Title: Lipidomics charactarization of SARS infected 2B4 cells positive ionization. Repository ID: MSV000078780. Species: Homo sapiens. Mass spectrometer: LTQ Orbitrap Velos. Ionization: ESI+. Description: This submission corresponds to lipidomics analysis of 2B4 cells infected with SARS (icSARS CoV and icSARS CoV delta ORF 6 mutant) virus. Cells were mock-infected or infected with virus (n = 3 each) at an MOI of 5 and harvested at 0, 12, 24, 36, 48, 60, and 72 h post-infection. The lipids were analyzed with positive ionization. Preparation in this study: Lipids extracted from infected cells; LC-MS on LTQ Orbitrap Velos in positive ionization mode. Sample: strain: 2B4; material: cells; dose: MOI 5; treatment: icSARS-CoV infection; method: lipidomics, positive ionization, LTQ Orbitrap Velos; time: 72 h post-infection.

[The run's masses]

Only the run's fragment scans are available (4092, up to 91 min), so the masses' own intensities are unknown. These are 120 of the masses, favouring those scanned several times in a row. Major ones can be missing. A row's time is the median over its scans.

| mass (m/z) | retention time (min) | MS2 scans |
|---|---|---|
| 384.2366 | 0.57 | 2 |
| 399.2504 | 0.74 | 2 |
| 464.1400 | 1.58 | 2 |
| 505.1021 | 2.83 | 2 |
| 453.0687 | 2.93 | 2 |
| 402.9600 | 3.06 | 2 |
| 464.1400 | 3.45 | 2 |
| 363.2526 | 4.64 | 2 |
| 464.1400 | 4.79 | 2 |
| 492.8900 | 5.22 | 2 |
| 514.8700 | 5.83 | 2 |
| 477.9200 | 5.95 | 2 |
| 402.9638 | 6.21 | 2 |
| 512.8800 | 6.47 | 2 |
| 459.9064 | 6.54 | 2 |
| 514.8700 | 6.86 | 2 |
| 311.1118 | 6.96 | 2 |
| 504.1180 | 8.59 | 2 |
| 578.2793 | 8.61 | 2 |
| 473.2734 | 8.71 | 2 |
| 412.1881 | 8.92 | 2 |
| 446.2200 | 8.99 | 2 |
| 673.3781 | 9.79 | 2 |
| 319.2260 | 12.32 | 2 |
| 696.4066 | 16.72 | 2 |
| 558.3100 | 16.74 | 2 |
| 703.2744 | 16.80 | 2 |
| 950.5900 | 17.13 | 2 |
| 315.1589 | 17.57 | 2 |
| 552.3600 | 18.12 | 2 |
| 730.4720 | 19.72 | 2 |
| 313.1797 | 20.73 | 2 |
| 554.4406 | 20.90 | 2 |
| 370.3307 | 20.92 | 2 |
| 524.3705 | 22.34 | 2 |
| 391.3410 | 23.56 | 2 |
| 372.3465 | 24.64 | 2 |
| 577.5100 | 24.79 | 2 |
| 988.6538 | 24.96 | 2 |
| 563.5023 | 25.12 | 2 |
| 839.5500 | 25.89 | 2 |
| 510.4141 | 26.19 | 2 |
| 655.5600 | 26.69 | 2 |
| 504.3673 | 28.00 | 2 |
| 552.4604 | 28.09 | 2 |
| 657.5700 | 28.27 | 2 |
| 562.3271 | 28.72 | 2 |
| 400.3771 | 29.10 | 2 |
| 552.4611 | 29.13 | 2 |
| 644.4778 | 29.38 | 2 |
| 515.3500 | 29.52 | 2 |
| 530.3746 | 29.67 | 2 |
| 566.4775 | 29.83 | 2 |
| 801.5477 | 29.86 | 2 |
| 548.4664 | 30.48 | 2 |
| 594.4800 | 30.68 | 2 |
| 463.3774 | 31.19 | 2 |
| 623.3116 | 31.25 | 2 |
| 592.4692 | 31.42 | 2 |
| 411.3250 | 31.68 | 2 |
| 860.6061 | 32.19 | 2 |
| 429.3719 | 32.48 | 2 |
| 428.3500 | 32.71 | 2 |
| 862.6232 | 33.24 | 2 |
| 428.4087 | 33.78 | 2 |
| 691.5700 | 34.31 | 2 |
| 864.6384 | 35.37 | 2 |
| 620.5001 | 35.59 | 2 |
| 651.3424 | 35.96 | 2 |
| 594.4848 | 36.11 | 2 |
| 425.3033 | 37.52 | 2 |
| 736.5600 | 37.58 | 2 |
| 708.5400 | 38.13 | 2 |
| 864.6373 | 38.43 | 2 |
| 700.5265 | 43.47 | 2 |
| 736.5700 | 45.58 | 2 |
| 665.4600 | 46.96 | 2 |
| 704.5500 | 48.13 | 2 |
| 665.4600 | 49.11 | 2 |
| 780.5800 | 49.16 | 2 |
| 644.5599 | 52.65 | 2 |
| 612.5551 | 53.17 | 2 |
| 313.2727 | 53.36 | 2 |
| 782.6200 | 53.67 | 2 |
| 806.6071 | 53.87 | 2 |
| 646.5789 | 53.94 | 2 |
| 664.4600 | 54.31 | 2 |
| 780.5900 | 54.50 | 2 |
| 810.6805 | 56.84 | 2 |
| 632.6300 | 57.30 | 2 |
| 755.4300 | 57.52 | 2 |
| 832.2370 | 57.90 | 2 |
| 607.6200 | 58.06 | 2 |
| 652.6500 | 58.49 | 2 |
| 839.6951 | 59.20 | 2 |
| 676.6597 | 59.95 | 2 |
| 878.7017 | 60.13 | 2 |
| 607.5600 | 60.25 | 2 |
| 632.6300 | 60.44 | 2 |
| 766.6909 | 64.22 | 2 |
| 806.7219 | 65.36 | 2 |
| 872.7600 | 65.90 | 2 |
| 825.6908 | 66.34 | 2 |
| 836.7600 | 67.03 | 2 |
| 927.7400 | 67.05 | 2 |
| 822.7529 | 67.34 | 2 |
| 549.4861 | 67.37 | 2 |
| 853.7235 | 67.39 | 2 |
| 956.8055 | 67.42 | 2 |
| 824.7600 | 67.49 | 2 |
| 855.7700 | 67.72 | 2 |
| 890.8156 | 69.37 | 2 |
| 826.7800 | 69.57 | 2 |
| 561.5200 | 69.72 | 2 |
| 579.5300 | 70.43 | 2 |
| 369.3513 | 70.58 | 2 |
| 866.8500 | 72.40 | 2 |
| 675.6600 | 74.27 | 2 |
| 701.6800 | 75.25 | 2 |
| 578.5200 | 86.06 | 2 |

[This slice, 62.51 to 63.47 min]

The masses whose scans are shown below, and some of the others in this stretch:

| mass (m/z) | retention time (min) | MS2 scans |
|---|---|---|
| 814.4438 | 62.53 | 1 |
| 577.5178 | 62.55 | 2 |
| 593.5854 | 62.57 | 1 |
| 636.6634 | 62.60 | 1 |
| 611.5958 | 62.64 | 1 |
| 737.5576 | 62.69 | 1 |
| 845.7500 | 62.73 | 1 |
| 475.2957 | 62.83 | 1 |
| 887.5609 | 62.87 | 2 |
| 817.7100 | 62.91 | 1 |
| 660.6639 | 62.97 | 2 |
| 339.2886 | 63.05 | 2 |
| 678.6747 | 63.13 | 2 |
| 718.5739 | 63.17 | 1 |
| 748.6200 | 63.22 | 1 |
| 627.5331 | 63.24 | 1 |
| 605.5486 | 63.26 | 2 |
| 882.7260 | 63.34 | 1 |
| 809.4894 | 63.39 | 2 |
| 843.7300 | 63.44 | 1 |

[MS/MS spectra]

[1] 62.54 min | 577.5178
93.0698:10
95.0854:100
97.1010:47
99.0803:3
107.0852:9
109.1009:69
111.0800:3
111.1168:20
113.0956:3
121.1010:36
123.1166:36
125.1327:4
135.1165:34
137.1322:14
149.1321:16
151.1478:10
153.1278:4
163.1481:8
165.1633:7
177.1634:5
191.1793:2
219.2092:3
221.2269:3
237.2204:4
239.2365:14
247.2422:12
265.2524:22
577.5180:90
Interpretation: Ion formula C37H69O4+; adduct and structure open.

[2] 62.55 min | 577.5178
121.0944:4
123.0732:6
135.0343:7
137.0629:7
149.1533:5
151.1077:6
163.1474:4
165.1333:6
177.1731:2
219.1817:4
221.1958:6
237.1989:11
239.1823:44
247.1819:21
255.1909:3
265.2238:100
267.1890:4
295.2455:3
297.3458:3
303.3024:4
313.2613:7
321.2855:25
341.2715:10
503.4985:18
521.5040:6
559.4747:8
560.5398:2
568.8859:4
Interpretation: Ion formula C37H69O4+; adduct and structure open. A better scan would help confirm this. Much of the strong signal is not assigned to this ion.

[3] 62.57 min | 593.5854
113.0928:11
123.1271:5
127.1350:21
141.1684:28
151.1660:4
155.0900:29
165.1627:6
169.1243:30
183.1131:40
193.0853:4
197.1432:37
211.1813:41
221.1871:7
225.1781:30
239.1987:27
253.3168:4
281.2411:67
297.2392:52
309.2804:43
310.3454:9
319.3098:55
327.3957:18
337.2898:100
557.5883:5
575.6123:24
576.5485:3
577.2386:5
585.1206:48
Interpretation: Ion formula probably C39H77O3+. This ion alone may not settle the call. Much of the strong signal is not assigned to this ion.

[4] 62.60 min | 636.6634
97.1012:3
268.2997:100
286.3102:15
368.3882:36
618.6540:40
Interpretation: Fragment formulas: 618.6540 C42H84NO+, 368.3882 C24H50NO+, 286.3102 C18H40NO+, 268.2997 C18H38N+. [M+H]+ of C42H85NO2; a weak lead is N-[(2S,3R)-3-hydroxyoctadecan-2-yl]tetracosanamide, CCCCCCCCCCCCCCCCCCCCCCCC(=O)NC(C)C(O)CCCCCCCCCCCCCCC or something close to it.

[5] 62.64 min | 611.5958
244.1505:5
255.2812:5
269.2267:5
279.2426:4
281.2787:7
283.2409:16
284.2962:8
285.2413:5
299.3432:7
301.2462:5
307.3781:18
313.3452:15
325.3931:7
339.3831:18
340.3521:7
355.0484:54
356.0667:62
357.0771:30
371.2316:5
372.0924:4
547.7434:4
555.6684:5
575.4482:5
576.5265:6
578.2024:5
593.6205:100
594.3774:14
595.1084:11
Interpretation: Ion formula probably C39H79O4+. A better scan would help confirm this. Much of the strong signal is not assigned to this ion.

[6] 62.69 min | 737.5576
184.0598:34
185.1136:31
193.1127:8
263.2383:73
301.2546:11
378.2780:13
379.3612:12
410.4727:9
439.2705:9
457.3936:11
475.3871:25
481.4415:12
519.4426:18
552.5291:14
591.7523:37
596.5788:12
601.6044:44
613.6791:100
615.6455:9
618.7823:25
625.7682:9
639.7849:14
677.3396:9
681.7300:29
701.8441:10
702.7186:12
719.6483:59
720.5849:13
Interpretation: Ion formula probably C42H78N2O6P+. A better scan would help confirm this.

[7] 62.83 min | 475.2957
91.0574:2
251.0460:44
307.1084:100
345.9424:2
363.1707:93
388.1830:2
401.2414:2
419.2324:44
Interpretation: Likely formula C28H43O4P ([M+H]+, ion C28H44O4P+). Class: Organic phosphoric acids and derivatives.
Chance of each structure for C28H43O4P [M+H]+:
  bis(2,4-ditert-butylphenyl) hydrogen phosphate, CC(C)(C)c1ccc(OP(=O)(O)Oc2ccc(C(C)(C)C)cc2C(C)(C)C)c(C(C)(C)C)c1, p=0.36
  something else, p=0.64

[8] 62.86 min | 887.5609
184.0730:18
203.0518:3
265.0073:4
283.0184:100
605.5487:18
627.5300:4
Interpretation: Likely formula C45H85O13P ([M+Na]+, ion C45H85NaO13P+).

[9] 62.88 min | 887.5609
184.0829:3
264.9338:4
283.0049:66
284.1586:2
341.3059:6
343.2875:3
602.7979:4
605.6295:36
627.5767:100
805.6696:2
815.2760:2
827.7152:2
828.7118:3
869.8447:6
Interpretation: Ion formula C45H85NaO13P+; adduct and structure open. A better scan would help confirm this.

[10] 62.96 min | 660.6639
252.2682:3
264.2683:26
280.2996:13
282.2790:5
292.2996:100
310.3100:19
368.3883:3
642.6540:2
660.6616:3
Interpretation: Assigned ions: 310.3100 C20H40NO+, 292.2996 C20H38N+, 282.2790 C18H36NO+, 280.2996 C19H38N+, 264.2683 C18H34N+. Ion formula C44H86NO2+; adduct and structure open.

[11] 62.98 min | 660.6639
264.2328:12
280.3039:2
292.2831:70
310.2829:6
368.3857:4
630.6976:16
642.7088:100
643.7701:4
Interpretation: Ion formula probably C44H86NO2+. A better scan would help confirm this. Much of the strong signal is not assigned to this ion.

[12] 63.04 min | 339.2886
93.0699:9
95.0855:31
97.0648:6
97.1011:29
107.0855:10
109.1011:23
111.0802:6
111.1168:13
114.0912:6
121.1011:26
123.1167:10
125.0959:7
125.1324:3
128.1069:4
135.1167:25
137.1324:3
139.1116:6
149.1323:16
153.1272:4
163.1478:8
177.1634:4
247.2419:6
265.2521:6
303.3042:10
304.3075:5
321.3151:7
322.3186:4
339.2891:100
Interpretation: Ion formula C21H39O3+; adduct and structure open.

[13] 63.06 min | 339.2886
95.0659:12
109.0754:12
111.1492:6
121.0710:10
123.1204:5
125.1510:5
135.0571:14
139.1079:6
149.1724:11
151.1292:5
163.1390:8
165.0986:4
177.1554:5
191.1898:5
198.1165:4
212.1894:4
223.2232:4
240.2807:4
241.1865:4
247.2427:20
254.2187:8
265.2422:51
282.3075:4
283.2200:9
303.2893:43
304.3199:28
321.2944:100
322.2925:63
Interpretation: Ion formula probably C21H39O3+. Much of the strong signal is not assigned to this ion.

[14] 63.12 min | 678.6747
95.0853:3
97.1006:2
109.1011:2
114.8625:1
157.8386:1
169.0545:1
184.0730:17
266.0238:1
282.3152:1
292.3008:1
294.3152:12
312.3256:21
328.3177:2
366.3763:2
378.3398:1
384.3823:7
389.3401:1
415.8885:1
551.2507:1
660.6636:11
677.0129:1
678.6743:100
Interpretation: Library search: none. No formula scored well. Mass differences fit H2O to 660.6636. Low-mass fragments fit 109.1011 C8H13+, 97.1006 C7H13+, 95.0853 C7H11+.

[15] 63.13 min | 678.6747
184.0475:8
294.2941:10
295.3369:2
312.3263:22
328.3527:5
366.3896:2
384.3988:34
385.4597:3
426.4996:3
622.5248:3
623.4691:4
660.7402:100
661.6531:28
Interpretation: Ion formula probably C44H88NO3+. A better scan would help confirm this.

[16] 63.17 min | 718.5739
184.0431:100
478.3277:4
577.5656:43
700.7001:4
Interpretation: Ion formula probably C40H81NO7P+. A better scan would help confirm this.

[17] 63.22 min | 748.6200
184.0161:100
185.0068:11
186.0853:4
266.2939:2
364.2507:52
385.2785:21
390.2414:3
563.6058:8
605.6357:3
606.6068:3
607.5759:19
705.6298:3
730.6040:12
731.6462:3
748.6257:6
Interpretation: Likely formula C42H86NO7P ([M+H]+, ion C42H87NO7P+). Class: Glycerophospholipids.

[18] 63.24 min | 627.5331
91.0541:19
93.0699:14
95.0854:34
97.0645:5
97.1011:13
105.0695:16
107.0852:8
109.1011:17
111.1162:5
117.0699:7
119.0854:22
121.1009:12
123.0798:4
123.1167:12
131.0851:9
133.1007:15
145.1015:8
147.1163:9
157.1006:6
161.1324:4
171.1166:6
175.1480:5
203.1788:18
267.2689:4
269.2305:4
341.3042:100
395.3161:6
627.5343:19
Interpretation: Assigned product ions: 341.3042 C21H41O3+, 119.0854 C9H11+, 95.0854 C7H11+. Likely formula C41H72O5 ([M+H-H2O]+, ion C41H71O4+).

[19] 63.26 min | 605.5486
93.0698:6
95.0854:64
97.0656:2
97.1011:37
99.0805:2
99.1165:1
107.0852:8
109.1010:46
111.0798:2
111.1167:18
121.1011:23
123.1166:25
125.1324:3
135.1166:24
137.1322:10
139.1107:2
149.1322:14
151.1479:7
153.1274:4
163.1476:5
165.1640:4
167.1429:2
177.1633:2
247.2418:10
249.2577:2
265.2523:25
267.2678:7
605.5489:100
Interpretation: Assigned ions: 265.2523 C18H33O+, 135.1166 C10H15+, 123.1166 C9H15+, 109.1010 C8H13+, 97.1011 C7H13+, 95.0854 C7H11+. Likely formula C39H74O5 ([M+H-H2O]+, ion C39H73O4+). Class: Glycerolipids.

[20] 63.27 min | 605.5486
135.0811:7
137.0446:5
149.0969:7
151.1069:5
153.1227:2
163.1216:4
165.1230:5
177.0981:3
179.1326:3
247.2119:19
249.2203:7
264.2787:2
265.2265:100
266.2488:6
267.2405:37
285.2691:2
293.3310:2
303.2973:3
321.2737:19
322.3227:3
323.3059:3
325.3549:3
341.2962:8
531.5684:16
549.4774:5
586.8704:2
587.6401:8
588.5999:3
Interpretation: Ion formula probably C39H73O4+. A better scan would help confirm this. Much of the strong signal is not assigned to this ion.

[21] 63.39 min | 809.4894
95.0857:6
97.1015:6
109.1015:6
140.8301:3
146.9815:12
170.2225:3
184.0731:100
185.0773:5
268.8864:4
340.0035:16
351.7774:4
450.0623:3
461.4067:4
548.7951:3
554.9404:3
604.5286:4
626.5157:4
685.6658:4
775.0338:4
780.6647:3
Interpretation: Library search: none. No formula scored well. Low-mass fragments fit 109.1015 C8H13+, 97.1015 C7H13+, 95.0857 C7H11+.

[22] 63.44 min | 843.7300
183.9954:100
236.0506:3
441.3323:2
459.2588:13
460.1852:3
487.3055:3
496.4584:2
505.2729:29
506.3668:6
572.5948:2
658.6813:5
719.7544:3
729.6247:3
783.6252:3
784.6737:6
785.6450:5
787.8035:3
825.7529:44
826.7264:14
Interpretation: Ion formula probably C49H100N2O6P+. A better scan would help confirm this.

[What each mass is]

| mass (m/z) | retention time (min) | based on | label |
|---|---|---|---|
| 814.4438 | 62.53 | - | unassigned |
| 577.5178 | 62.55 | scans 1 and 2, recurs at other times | C37H69O4+ (perhaps background, or a peak's tail) |
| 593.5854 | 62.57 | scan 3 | tentatively C39H77O3+ (the spectrum may be mixed) |
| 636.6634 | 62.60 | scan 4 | tentatively N-[(2S,3R)-3-hydroxyoctadecan-2-yl]tetracosanamide or an isomer, C42H85NO2 [M+H]+ |
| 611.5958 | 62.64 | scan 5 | tentatively C39H79O4+ (the spectrum may be mixed) |
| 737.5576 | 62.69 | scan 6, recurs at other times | tentatively C42H78N2O6P+ (perhaps background, or a peak's tail) |
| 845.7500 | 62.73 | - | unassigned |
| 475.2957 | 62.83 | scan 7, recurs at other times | probably C28H43O4P [M+H]+ (perhaps background, or a peak's tail) |
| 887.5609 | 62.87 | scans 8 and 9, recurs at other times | probably C45H85O13P [M+Na]+ (perhaps background, or a peak's tail) |
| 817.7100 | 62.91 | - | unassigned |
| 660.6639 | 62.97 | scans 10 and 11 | C44H86NO2+ |
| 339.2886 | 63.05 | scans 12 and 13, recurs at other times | C21H39O3+ (perhaps background, or a peak's tail) |
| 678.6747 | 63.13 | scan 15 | tentatively C44H88NO3+ |
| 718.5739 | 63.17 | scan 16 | tentatively C40H81NO7P+ |
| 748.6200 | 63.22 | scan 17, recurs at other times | probably C42H86NO7P [M+H]+ (perhaps background, or a peak's tail) |
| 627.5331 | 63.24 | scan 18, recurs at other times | probably C41H72O5 [M+H-H2O]+ (perhaps background, or a peak's tail) |
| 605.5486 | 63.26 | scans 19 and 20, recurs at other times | probably C39H74O5 [M+H-H2O]+ (perhaps background, or a peak's tail) |
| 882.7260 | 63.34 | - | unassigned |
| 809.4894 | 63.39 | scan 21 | unassigned |
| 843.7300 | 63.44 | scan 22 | tentatively C49H100N2O6P+ |